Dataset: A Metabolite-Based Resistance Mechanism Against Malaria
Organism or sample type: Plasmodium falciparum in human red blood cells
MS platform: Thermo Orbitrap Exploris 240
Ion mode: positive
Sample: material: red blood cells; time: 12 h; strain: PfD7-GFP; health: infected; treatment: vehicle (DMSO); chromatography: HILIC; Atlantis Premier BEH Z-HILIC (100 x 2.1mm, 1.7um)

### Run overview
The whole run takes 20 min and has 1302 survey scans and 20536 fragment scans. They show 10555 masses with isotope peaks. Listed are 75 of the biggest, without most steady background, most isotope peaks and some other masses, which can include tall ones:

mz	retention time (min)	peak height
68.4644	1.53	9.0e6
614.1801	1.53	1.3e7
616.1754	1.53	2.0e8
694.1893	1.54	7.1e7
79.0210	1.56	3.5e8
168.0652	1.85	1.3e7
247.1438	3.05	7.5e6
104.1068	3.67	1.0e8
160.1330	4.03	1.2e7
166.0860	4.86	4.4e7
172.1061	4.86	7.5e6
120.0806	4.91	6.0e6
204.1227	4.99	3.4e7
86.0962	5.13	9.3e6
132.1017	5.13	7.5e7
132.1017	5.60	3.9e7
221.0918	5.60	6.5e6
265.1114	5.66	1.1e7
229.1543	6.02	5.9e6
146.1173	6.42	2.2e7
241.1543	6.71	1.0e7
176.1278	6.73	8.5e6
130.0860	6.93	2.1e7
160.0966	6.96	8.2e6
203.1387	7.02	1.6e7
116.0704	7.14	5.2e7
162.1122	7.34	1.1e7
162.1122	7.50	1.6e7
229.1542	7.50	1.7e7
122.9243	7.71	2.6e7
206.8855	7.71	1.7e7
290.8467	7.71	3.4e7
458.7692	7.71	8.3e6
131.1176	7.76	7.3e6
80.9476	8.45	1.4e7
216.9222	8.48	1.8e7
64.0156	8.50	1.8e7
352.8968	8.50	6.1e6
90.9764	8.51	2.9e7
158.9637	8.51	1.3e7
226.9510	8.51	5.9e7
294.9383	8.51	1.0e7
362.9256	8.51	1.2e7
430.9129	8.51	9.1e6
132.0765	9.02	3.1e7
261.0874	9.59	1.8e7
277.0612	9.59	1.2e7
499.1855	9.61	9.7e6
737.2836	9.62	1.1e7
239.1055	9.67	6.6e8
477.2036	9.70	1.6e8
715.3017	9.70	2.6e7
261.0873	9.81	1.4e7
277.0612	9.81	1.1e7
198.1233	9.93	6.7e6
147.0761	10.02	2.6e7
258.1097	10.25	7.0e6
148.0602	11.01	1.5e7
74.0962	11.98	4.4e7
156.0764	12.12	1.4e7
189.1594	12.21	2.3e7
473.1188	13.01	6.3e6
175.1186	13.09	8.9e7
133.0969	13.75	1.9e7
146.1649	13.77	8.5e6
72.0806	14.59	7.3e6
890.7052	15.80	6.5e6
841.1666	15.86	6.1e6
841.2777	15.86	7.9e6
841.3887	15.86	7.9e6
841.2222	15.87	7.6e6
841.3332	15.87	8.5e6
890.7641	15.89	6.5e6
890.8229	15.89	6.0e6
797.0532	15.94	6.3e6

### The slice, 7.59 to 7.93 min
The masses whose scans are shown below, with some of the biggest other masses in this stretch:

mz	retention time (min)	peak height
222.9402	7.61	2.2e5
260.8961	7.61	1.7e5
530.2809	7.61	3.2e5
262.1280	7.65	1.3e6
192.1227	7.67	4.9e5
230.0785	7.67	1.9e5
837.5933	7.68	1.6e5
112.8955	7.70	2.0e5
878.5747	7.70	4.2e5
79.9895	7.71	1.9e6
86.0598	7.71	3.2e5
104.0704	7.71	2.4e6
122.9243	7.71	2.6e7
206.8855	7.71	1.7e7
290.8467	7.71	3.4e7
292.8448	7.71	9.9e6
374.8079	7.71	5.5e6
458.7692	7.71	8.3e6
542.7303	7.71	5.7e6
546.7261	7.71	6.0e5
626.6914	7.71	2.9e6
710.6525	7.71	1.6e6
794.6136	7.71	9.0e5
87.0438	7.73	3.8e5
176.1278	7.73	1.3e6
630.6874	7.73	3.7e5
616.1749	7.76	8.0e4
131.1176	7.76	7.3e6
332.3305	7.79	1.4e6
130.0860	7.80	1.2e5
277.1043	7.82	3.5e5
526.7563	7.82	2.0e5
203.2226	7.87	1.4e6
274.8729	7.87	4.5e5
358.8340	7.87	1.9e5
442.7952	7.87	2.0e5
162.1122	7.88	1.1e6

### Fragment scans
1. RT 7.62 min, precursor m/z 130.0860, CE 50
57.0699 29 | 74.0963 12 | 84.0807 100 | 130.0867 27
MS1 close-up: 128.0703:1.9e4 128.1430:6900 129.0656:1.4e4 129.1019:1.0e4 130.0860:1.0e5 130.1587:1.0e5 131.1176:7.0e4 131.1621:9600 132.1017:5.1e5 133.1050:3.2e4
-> C6H12NO2+; most likely C6H11NO2 as [M+H]+. No structure assigned. (p = 1.00). Likely class: Carboxylic acids and derivatives.
Peak formulas, by exact mass:
130.0867 = C6H12NO2+ precursor
84.0807 = C5H10N+
74.0963 = C4H12N+
57.0699 = C4H9+

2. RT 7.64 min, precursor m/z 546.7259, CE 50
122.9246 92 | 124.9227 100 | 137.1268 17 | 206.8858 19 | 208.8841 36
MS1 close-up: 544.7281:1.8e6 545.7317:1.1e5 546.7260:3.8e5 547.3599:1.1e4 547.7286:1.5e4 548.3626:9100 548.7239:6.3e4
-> Reads as inorganic or metal-containing ion. (p = 0.80)

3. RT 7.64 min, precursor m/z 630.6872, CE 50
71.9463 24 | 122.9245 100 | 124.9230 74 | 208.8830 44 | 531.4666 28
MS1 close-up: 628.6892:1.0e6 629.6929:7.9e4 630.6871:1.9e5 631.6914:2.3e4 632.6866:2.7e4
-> Reads as inorganic or metal-containing ion. (p = 0.65)

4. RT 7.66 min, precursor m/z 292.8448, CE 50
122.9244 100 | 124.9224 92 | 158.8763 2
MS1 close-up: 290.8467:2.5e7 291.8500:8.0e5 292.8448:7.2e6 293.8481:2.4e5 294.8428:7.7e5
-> Reads as inorganic or metal-containing ion. (p = 0.65)

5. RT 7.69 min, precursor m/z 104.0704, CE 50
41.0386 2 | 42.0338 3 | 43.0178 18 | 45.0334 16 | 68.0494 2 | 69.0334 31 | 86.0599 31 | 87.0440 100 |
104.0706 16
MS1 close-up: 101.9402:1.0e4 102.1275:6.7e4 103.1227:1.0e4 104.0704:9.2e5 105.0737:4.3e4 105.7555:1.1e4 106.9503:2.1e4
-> [M+H]+, C4H9NO2, NCCCC(=O)O, gamma-Aminobutyric acid [level 2]. Class: Carboxylic acids and derivatives.
Peak formulas, by exact mass:
104.0706 = C4H10NO2+ precursor
87.0440 = C4H7O2+
86.0599 = C4H8NO+
69.0334 = C4H5O+
68.0494 = C4H6N+
45.0334 = C2H5O+
43.0178 = C2H3O+
41.0386 = C3H5+

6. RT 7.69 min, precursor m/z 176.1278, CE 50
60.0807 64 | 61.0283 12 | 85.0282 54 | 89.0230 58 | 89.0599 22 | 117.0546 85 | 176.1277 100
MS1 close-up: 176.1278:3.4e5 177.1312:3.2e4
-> Ion formula C8H18NO3+; adduct and structure open. (p = 1.00).
Peak formulas, by exact mass:
176.1277 = C8H18NO3+ precursor
117.0546 = C5H9O3+
89.0599 = C4H9O2+
89.0230 = C3H5O3+
85.0282 = C4H5O2+
61.0283 = C2H5O2+
60.0807 = C3H10N+

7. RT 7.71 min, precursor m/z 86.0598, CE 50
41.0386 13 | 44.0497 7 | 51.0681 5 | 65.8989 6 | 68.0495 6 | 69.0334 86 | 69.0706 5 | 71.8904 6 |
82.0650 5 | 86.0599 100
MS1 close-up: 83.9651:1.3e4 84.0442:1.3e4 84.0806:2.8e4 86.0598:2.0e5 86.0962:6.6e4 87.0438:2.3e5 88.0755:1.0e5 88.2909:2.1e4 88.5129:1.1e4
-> Elutes with scan 5, and the two masses fit one molecule, C4H9NO2, as [M+H]+ there and [M+H-H2O]+ here. So this ion is probably C4H8NO+.
Peak formulas, by exact mass:
86.0599 = C4H8NO+ precursor
69.0334 = C4H5O+
68.0495 = C4H6N+
44.0497 = C2H6N+
41.0386 = C3H5+

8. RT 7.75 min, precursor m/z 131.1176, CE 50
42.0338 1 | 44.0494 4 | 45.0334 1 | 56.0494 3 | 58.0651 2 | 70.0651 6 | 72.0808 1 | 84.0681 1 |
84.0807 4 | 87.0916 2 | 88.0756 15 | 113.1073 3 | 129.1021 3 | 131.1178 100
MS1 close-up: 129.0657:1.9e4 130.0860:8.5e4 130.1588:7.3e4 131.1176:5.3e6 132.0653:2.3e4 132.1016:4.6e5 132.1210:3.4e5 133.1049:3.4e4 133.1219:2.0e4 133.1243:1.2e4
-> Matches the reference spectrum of 1-Piperazineethanol. Formula C6H14N2O, ion [M+H]+, structure OCCN1CCNCC1. A positional isomer or stereoisomer could give the same spectrum.
Peak formulas, by exact mass:
131.1178 = C6H15N2O+ precursor
113.1073 = C6H13N2+
88.0756 = C4H10NO+
87.0916 = C4H11N2+
84.0807 = C5H10N+
72.0808 = C4H10N+
70.0651 = C4H8N+
58.0651 = C3H8N+
56.0494 = C3H6N+
45.0334 = C2H5O+
44.0494 = C2H6N+
42.0338 = C2H4N+

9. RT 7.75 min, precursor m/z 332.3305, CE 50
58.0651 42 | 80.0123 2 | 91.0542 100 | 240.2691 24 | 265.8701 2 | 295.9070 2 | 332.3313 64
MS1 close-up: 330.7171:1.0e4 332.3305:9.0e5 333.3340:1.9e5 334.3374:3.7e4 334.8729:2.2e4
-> Benzyl-dimethyl-tetradecylammonium, CCCCCCCCCCCCCC[N+](C)(C)Cc1ccccc1 or a close isomer (C23H42N, [M]+). (p = 0.96).
Peak formulas, by exact mass:
332.3313 = C23H42N+ precursor
240.2691 = C16H34N+
91.0542 = C7H7+
58.0651 = C3H8N+

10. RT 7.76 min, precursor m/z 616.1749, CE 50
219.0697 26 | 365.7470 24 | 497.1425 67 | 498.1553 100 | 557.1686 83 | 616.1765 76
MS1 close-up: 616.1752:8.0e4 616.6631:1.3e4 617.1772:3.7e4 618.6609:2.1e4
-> Ion C30H24F2N7O6+; neutral C30H23F2N7O6, RDBE 22; structure open.
Peak formulas, by exact mass:
616.1765 = C30H24F2N7O6+ precursor
557.1686 = C29H24FN5O6+•
498.1553 = C27H21FN5O4+
497.1425 = C28H19F2N4O3+

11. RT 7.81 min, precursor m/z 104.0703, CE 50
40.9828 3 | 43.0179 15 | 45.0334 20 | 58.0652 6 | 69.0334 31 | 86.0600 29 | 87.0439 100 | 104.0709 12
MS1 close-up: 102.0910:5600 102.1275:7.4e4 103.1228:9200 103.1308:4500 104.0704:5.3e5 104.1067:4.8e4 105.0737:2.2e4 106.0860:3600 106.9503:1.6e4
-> Level 2: gamma-Aminobutyric acid | C4H9NO2 | [M+H]+ | O=C(O)CCCN. Compound class: Organic acids and derivatives > Carboxylic acids and derivatives.
Peak formulas, by exact mass:
104.0709 = C4H10NO2+ precursor
87.0439 = C4H7O2+
86.0600 = C4H8NO+
69.0334 = C4H5O+
58.0652 = C3H8N+
45.0334 = C2H5O+
43.0179 = C2H3O+

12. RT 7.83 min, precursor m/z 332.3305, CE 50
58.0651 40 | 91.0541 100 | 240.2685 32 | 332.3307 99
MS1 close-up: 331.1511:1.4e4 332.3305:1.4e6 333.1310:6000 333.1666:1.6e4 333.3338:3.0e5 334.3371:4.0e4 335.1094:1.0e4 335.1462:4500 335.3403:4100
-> Ion formula C23H42N+; adduct and structure open. (p = 1.00). Likely class: Benzene and substituted derivatives.
Peak formulas, by exact mass:
332.3307 = C23H42N+ precursor
240.2685 = C16H34N+
91.0541 = C7H7+
58.0651 = C3H8N+

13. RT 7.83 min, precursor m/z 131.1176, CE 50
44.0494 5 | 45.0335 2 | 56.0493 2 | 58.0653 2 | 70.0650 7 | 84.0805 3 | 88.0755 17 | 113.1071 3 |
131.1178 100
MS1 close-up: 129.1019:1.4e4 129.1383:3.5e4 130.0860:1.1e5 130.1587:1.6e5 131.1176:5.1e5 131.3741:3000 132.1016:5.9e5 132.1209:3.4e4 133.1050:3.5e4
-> Formula C6H14N2O, ion [M+H]+. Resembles 1-Piperazineethanol (OCCN1CCNCC1) but not peak for peak; possibly an isomer.
Peak formulas, by exact mass:
131.1178 = C6H15N2O+ precursor
113.1071 = C6H13N2+
88.0755 = C4H10NO+
84.0805 = C5H10N+
70.0650 = C4H8N+
58.0653 = C3H8N+
56.0493 = C3H6N+
44.0494 = C2H6N+

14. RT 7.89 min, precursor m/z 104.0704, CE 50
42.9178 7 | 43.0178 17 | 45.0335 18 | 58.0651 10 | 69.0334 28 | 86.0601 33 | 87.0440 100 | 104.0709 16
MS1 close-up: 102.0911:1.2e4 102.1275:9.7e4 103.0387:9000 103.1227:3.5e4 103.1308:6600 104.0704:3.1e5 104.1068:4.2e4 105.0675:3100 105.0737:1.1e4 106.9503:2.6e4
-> Putatively gamma-Aminobutyric acid (C4H9NO2, [M+H]+): NCCCC(=O)O. (Organic acids and derivatives > Carboxylic acids and derivatives).
Peak formulas, by exact mass:
104.0709 = C4H10NO2+ precursor
87.0440 = C4H7O2+
86.0601 = C4H8NO+
69.0334 = C4H5O+
58.0651 = C3H8N+
45.0335 = C2H5O+
43.0178 = C2H3O+

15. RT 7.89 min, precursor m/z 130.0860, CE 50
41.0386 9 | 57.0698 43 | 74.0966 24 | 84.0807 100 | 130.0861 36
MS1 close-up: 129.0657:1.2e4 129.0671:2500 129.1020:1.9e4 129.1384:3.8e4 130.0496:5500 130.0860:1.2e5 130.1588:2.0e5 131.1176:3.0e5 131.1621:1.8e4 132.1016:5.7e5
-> C6H12NO2+; most likely C6H11NO2 as [M+H]+. No structure assigned. (p = 0.96).
Peak formulas, by exact mass:
130.0861 = C6H12NO2+ precursor
84.0807 = C5H10N+
74.0966 = C4H12N+
57.0698 = C4H9+
41.0386 = C3H5+
Chance of each structure for C6H11NO2 [M+H]+:
Pipecolic acid, O=C(O)C1CCCCN1 0.21
2-imino-4-methylpentanoic acid, CC(C)CC(=N)C(=O)O 0.03
other 0.76

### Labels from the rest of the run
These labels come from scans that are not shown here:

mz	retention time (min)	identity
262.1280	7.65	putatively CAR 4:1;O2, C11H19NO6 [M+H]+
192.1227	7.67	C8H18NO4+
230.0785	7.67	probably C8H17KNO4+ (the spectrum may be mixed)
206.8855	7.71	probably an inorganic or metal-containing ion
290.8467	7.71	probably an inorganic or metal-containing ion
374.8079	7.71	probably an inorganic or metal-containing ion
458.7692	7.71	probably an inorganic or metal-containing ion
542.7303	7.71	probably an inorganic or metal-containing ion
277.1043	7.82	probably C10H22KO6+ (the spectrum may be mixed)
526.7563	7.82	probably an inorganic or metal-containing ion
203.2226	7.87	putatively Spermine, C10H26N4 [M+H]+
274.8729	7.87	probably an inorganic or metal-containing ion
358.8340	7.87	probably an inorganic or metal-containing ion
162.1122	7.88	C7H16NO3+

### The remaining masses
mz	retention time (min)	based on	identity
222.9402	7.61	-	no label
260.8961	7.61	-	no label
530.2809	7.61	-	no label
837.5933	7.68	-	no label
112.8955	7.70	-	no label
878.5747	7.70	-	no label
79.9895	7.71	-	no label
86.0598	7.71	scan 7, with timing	probably [M+H-H2O]+ of the molecule that gives 104.0704 (putatively gamma-Aminobutyric acid)
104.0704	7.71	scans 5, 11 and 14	putatively gamma-Aminobutyric acid, C4H9NO2 [M+H]+
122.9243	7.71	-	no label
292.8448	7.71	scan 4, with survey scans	probably an isotope peak of 290.8467
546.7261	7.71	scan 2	probably an inorganic or metal-containing ion
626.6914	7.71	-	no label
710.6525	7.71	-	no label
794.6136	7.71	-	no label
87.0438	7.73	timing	probably [M+H-NH3]+ of the molecule that gives 104.0704 (putatively gamma-Aminobutyric acid)
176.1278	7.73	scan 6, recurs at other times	C8H18NO3+ (perhaps background, or a peak's tail)
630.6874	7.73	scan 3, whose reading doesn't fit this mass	no label
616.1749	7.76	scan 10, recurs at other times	C30H24F2N7O6+ (perhaps background, or a peak's tail)
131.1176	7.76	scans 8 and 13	putatively 1-Piperazineethanol, C6H14N2O [M+H]+, usually a lab contaminant
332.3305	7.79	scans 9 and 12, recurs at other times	Benzyl-dimethyl-tetradecylammonium or an isomer, C23H42N [M]+, usually a lab contaminant (perhaps background, or a peak's tail)
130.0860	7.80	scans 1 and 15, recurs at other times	probably C6H11NO2 [M+H]+ (perhaps background, or a peak's tail)
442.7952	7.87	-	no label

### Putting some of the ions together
- At 7.71 min, 3 masses probably come from one molecule, putatively gamma-Aminobutyric acid (C4H9NO2): 104.0704 [M+H]+, 86.0598 [M+H-H2O]+ and 87.0438 [M+H-NH3]+.